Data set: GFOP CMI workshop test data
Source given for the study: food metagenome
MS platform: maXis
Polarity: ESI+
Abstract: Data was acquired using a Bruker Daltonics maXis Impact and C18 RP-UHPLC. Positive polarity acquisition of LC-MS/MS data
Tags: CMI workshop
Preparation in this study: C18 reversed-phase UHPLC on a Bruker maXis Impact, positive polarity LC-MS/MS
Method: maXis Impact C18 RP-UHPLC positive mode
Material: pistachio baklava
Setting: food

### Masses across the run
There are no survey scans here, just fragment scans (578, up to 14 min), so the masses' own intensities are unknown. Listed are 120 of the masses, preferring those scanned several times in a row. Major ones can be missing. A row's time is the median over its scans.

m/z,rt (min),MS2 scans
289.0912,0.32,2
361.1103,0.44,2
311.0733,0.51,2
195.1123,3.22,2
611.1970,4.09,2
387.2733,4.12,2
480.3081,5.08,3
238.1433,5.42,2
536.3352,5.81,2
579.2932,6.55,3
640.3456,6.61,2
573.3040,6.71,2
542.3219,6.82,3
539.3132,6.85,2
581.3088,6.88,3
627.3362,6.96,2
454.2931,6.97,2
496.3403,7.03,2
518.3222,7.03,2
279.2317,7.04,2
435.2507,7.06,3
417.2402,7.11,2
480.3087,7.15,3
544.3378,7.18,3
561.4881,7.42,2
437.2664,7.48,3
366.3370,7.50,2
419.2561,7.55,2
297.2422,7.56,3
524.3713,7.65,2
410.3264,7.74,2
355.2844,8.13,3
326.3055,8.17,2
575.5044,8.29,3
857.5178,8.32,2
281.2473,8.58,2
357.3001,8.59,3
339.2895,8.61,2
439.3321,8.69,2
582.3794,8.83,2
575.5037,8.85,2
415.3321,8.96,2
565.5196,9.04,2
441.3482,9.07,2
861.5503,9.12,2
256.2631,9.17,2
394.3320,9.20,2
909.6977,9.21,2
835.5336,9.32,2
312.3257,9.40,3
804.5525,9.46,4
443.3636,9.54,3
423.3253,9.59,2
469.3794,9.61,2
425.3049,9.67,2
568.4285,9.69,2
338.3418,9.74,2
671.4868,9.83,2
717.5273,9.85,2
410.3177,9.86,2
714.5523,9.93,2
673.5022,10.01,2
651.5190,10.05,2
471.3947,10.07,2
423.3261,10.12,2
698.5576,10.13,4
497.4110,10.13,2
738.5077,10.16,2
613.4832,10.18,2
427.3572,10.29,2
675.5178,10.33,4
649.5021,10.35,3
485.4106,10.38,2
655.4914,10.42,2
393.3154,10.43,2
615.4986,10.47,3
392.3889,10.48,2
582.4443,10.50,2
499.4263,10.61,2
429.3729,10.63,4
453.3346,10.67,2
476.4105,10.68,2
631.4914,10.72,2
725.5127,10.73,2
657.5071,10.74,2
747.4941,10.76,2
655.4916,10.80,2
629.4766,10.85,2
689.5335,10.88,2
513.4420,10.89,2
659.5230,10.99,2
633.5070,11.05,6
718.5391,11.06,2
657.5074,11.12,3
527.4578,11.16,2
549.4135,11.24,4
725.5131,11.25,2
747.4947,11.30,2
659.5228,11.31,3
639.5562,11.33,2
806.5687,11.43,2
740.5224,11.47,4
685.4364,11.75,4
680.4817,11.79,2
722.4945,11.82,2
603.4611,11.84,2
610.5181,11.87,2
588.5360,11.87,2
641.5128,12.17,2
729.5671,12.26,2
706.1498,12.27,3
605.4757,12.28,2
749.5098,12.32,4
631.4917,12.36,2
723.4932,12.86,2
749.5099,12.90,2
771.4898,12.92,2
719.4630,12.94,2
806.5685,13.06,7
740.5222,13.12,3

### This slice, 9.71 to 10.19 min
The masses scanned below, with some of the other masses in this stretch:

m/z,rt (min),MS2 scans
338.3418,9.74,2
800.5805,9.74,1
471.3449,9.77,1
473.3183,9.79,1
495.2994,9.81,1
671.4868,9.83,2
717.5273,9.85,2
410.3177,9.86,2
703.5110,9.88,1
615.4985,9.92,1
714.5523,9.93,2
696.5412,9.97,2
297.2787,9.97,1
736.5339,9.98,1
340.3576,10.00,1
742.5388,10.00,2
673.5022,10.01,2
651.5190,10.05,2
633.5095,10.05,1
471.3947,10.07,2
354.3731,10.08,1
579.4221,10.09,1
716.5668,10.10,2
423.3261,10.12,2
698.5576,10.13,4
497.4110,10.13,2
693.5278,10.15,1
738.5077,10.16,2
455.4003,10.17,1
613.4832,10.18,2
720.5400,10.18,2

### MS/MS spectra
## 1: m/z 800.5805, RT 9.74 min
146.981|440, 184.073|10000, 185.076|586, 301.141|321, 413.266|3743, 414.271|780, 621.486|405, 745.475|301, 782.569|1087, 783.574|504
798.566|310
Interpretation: Ion C44H83NO9P+, likely [M+H]+ of C44H82NO9P; structure open. Likely class: Glycerophospholipids.
Peak formulas, by exact mass: m/z 184.073 C5H15NO4P+ | m/z 782.569 C44H81NO8P+

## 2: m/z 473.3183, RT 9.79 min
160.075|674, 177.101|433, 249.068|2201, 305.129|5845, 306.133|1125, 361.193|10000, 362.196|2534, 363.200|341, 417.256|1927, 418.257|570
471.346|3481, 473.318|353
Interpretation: Ion C29H46O3P+, likely [M+H]+ of C29H45O3P; structure open.
Structure candidates for C29H45O3P [M+H]+, most likely first: 0.25 CC(C)(C)c1ccc(OP(C)(=O)Oc2ccc(C(C)(C)C)cc2C(C)(C)C)c(C(C)(C)C)c1 | 0.14 bis(2,4-ditert-butylphenyl) methyl phosphite, COP(Oc1ccc(C(C)(C)C)cc1C(C)(C)C)Oc1ccc(C(C)(C)C)cc1C(C)(C)C | 0.11 Cc1cc(C(C)(C)C)c(OP(O)Oc2ccc(C(C)(C)C)cc2C(C)(C)C)c(C(C)(C)C)c1 | 0.50 other
Peak formulas, by exact mass: m/z 249.068 C13H14O3P+ | m/z 305.129 C17H22O3P+ | m/z 361.193 C21H30O3P+ | m/z 417.256 C25H38O3P+ | m/z 473.318 precursor

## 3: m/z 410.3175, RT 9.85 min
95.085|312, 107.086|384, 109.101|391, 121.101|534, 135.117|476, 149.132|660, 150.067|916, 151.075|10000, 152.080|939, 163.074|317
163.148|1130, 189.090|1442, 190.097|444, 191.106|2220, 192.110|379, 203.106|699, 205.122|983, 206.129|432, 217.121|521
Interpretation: Precursor ion composition C28H42O2+; no structure assigned.
Peak formulas, by exact mass: m/z 121.101 C9H13+ | m/z 135.117 C10H15+ | m/z 149.132 C11H17+ | m/z 151.075 C9H11O2+ | m/z 163.148 C12H19+ | m/z 189.090 C12H13O2+ | m/z 191.106 C12H15O2+ | m/z 203.106 C13H15O2+ | m/z 205.122 C13H17O2+ | m/z 217.121 C14H17O2+

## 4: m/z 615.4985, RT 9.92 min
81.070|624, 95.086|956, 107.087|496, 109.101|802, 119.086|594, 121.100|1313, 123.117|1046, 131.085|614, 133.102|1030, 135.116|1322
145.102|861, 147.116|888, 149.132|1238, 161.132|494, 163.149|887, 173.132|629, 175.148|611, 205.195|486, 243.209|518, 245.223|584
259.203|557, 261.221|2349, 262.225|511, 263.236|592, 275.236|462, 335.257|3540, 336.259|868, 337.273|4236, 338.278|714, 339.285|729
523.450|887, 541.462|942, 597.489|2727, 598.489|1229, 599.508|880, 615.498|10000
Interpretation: Tentative composition C39H67O5+.
Peak formulas, by exact mass: m/z 81.070 C6H9+ | m/z 95.086 C7H11+ | m/z 109.101 C8H13+ | m/z 121.100 C9H13+ | m/z 123.117 C9H15+ | m/z 131.085 C10H11+ | m/z 133.102 C10H13+ | m/z 135.116 C10H15+ | m/z 147.116 C11H15+ | m/z 149.132 C11H17+ | m/z 161.132 C12H17+ | m/z 163.149 C12H19+ | m/z 173.132 C13H17+ | m/z 175.148 C13H19+ | m/z 205.195 C15H25+ | m/z 243.209 C18H27+ | m/z 261.221 C18H29O+ | m/z 263.236 C18H31O+ | m/z 275.236 C19H31O+ | m/z 335.257 C21H35O3+ | m/z 337.273 C21H37O3+ | m/z 523.450 C36H59O2+ | m/z 541.462 C36H61O3+ | m/z 597.489 C39H65O4+ | m/z 615.498 precursor

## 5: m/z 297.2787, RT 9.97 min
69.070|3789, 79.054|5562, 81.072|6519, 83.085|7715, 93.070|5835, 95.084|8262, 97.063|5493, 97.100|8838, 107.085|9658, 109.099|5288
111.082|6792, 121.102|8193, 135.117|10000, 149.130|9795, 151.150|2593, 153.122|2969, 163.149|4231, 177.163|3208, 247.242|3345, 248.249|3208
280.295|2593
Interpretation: Tentative composition C19H37O2+. This spectrum alone may not be enough to confirm it.

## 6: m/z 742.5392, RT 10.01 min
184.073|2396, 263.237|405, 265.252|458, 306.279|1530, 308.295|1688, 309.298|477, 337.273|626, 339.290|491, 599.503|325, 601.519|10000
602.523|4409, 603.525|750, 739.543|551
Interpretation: Composition C41H77NO8P+; not identified further. Likely class: Glycerophospholipids.
Peak formulas, by exact mass: m/z 184.073 C5H15NO4P+ | m/z 263.237 C18H31O+ | m/z 265.252 C18H33O+ | m/z 306.279 C20H36NO+ | m/z 308.295 C20H38NO+ | m/z 337.273 C21H37O3+ | m/z 339.290 C21H39O3+ | m/z 601.519 C39H69O4+

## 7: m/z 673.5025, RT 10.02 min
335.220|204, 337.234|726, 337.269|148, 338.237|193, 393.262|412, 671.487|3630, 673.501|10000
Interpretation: Tentative composition C39H70NaO7+.

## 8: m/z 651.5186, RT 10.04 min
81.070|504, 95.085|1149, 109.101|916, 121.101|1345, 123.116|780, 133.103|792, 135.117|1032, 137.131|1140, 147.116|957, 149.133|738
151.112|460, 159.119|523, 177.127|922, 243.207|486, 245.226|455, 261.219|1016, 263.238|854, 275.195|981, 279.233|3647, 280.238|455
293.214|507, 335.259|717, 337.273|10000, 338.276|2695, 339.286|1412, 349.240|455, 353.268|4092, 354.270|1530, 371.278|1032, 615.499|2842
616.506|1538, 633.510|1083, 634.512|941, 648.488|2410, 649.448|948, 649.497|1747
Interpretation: Tentative composition C39H71O7+.
Peak formulas, by exact mass: m/z 81.070 C6H9+ | m/z 95.085 C7H11+ | m/z 109.101 C8H13+ | m/z 121.101 C9H13+ | m/z 123.116 C9H15+ | m/z 135.117 C10H15+ | m/z 137.131 C10H17+ | m/z 147.116 C11H15+ | m/z 149.133 C11H17+ | m/z 151.112 C10H15O+ | m/z 177.127 C12H17O+ | m/z 245.226 C18H29+ | m/z 335.259 C21H35O3+ | m/z 337.273 C21H37O3+ | m/z 353.268 C21H37O4+ | m/z 371.278 C21H39O5+ | m/z 615.499 C39H67O5+ | m/z 616.506 C39H68O5+• | m/z 633.510 C39H69O6+

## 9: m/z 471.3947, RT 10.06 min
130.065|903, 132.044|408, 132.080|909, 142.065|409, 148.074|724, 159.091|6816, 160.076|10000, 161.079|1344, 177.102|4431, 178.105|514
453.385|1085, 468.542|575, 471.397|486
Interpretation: Level 3: C30H50N2O2 | [M+H]+ | N-arachinoyl-5-hydroxytryptamide or isomer | CCCCCCCCCCCCCCCCCCCC(=O)NCCc1c[nH]c2ccc(O)cc12 Branching and double-bond position are not determined by this spectrum.
Peak formulas, by exact mass: m/z 130.065 C9H8N+ | m/z 132.044 C8H6NO+ | m/z 132.080 C9H10N+ | m/z 142.065 C10H8N+ | m/z 159.091 C10H11N2+ | m/z 160.076 C10H10NO+ | m/z 177.102 C10H13N2O+ | m/z 453.385 C30H49N2O+ | m/z 471.397 precursor

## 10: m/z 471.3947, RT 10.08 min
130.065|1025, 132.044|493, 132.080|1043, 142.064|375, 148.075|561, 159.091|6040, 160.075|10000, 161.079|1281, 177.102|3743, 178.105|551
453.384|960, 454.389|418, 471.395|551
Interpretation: Tentative: N-arachinoyl-5-hydroxytryptamide (C30H50N2O2, [M+H]+), CCCCCCCCCCCCCCCCCCCC(=O)NCCc1c[nH]c2ccc(O)cc12, or a close isomer. Chain isomers are possible.
Peak formulas, by exact mass: m/z 130.065 C9H8N+ | m/z 132.044 C8H6NO+ | m/z 132.080 C9H10N+ | m/z 142.064 C10H8N+ | m/z 148.075 C9H10NO+ | m/z 159.091 C10H11N2+ | m/z 160.075 C10H10NO+ | m/z 177.102 C10H13N2O+ | m/z 453.384 C30H49N2O+ | m/z 471.395 precursor

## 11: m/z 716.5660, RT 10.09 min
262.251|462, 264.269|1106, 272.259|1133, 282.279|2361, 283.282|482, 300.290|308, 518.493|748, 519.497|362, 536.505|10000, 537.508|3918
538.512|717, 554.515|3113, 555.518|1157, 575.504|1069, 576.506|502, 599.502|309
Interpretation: Ion C40H78NO9+, likely [M+H]+ of C40H77NO9; structure open.
Peak formulas, by exact mass: m/z 264.269 C18H34N+ | m/z 272.259 C16H34NO2+ | m/z 282.279 C18H36NO+ | m/z 518.493 C34H64NO2+ | m/z 536.505 C34H66NO3+ | m/z 554.515 C34H68NO4+ | m/z 575.504 C37H67O4+

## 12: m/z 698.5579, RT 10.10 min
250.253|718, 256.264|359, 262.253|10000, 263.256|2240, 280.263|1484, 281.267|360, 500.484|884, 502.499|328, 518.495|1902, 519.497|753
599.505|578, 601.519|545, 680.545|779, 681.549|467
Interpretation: Ion C40H76NO8+, likely [M+H]+ of C40H75NO8; structure open.
Peak formulas, by exact mass: m/z 250.253 C17H32N+ | m/z 262.253 C18H32N+ | m/z 280.263 C18H34NO+ | m/z 500.484 C34H62NO+ | m/z 599.505 C39H67O4+ | m/z 601.519 C39H69O4+ | m/z 680.545 C40H74NO7+

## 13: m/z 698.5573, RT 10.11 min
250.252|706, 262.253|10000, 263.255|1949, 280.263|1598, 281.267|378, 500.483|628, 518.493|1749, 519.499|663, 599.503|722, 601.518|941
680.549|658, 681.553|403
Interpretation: Ion C40H76NO8+, likely [M+H]+ of C40H75NO8; structure open.
Peak formulas, by exact mass: m/z 250.252 C17H32N+ | m/z 262.253 C18H32N+ | m/z 280.263 C18H34NO+ | m/z 500.483 C34H62NO+ | m/z 518.493 C34H64NO2+ | m/z 599.503 C39H67O4+ | m/z 601.518 C39H69O4+

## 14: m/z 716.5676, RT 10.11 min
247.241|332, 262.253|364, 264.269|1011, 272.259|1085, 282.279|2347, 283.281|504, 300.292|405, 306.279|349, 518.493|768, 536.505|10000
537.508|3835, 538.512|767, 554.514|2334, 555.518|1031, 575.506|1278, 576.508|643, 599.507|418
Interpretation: Ion C40H78NO9+, likely [M+H]+ of C40H77NO9; structure open.
Peak formulas, by exact mass: m/z 264.269 C18H34N+ | m/z 272.259 C16H34NO2+ | m/z 282.279 C18H36NO+ | m/z 518.493 C34H64NO2+ | m/z 536.505 C34H66NO3+ | m/z 554.514 C34H68NO4+

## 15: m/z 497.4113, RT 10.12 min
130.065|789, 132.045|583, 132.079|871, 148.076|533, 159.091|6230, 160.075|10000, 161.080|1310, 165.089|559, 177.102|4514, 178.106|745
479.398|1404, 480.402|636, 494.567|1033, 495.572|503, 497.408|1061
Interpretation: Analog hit: FA 24:1 amide of serotonin | [M+H]+ | delta -28.0313 | -C2H4. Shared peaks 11, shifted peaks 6. Formula C32H52N2O2, [M+H]+. Probably C2H4 fewer (chain two carbons shorter); the site is not known.
Peak formulas, by exact mass: m/z 130.065 C9H8N+ | m/z 132.045 C8H6NO+ | m/z 148.076 C9H10NO+ | m/z 159.091 C10H11N2+ | m/z 160.075 C10H10NO+ | m/z 177.102 C10H13N2O+ | m/z 479.398 C32H51N2O+ | m/z 497.408 precursor

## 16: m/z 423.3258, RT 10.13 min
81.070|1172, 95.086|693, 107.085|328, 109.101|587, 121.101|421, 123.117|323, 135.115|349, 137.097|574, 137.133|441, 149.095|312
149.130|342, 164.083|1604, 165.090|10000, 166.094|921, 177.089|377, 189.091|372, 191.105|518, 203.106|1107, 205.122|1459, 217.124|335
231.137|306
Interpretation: Tentative composition C29H43O2+.
Structure candidates, most likely first: 0.07 Vatiquinone, CC(C)=CCCC(C)=CCCC(C)=CCCC(C)(O)CCC1=C(C)C(=O)C(C)=C(C)C1=O as [M+H-H2O]+ | 0.06 CC(C=CC1C(C)CCCC1(C)C)=CC=CC1(C)CCc2c(C)c(O)c(C)c(C)c2O1 as [M+H]+ | 0.04 CC(C)=CCCC(C)=CCCC(C)=CC=CC1(C)CCc2c(C)c(O)c(C)c(C)c2O1 as [M+H]+ (in silico) | 0.83 other
Peak formulas, by exact mass: m/z 81.070 C6H9+ | m/z 95.086 C7H11+ | m/z 109.101 C8H13+ | m/z 121.101 C9H13+ | m/z 137.097 C9H13O+ | m/z 137.133 C10H17+ | m/z 164.083 C10H12O2+• | m/z 165.090 C10H13O2+ | m/z 191.105 C12H15O2+ | m/z 203.106 C13H15O2+ | m/z 205.122 C13H17O2+

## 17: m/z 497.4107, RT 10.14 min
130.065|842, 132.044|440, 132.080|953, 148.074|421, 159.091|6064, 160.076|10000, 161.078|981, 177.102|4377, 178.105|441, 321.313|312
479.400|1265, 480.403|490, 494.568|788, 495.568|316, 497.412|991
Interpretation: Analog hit: FA 24:1 amide of serotonin | [M+H]+ | delta -28.0313 | -C2H4. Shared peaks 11, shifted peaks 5. That gives C32H52N2O2 ([M+H]+). Reads as C2H4 fewer (chain two carbons shorter).
Peak formulas, by exact mass: m/z 130.065 C9H8N+ | m/z 132.044 C8H6NO+ | m/z 132.080 C9H10N+ | m/z 159.091 C10H11N2+ | m/z 160.076 C10H10NO+ | m/z 177.102 C10H13N2O+ | m/z 321.313 C22H41O+ | m/z 479.400 C32H51N2O+ | m/z 497.412 precursor

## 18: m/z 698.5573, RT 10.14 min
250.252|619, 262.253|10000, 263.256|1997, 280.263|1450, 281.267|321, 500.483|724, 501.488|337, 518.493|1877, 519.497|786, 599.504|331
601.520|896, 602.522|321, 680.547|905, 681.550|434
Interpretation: Ion C40H76NO8+, likely [M+H]+ of C40H75NO8; structure open. Likely class: Sphingolipids.
Peak formulas, by exact mass: m/z 250.252 C17H32N+ | m/z 262.253 C18H32N+ | m/z 280.263 C18H34NO+ | m/z 500.483 C34H62NO+ | m/z 518.493 C34H64NO2+ | m/z 601.520 C39H69O4+ | m/z 680.547 C40H74NO7+

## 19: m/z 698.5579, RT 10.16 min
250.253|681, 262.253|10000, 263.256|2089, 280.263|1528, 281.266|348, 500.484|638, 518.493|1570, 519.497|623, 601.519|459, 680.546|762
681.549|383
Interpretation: Ion C40H76NO8+, likely [M+H]+ of C40H75NO8; structure open.
Peak formulas, by exact mass: m/z 250.253 C17H32N+ | m/z 262.253 C18H32N+ | m/z 280.263 C18H34NO+ | m/z 500.484 C34H62NO+ | m/z 518.493 C34H64NO2+ | m/z 601.519 C39H69O4+ | m/z 680.546 C40H74NO7+

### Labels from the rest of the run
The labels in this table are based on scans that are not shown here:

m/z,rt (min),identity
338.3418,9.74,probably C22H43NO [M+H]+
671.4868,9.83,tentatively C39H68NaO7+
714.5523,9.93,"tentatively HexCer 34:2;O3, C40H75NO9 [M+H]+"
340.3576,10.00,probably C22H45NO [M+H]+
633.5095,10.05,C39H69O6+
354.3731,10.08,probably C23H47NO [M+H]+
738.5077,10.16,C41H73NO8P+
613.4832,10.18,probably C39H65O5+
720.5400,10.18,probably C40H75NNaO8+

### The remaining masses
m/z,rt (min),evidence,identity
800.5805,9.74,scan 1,probably C44H82NO9P [M+H]+
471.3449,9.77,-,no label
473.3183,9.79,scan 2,probably C29H45O3P [M+H]+
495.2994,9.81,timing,probably [M+Na]+ of the molecule that gives 473.3183 (C29H45O3P)
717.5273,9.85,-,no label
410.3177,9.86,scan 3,C28H42O2+
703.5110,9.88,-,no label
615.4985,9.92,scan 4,tentatively C39H67O5+
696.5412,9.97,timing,probably [M+H-H2O]+ of the molecule that gives 714.5523 (tentatively HexCer 34:2;O3)
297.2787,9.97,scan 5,tentatively C19H37O2+
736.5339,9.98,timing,probably [M+Na]+ of the molecule that gives 714.5523 (tentatively HexCer 34:2;O3)
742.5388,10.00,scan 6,C41H77NO8P+
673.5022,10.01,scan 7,tentatively C39H70NaO7+
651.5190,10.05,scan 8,tentatively C39H71O7+
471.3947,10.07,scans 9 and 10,"tentatively N-arachinoyl-5-hydroxytryptamide or an isomer, C30H50N2O2 [M+H]+"
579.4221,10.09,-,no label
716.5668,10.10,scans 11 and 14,probably C40H77NO9 [M+H]+
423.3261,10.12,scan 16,tentatively C29H43O2+
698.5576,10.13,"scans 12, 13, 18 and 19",probably C40H75NO8 [M+H]+
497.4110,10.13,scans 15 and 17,probably C32H52N2O2 [M+H]+
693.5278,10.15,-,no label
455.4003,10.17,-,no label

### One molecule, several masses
- At 9.79 min, 2 masses probably come from one molecule, C29H45O3P: 473.3183 [M+H]+ and 495.2994 [M+Na]+.
- At 9.93 min, 3 masses probably come from one molecule, tentatively HexCer 34:2;O3 (C40H75NO9): 714.5523 [M+H]+, 736.5339 [M+Na]+ and 696.5412 [M+H-H2O]+.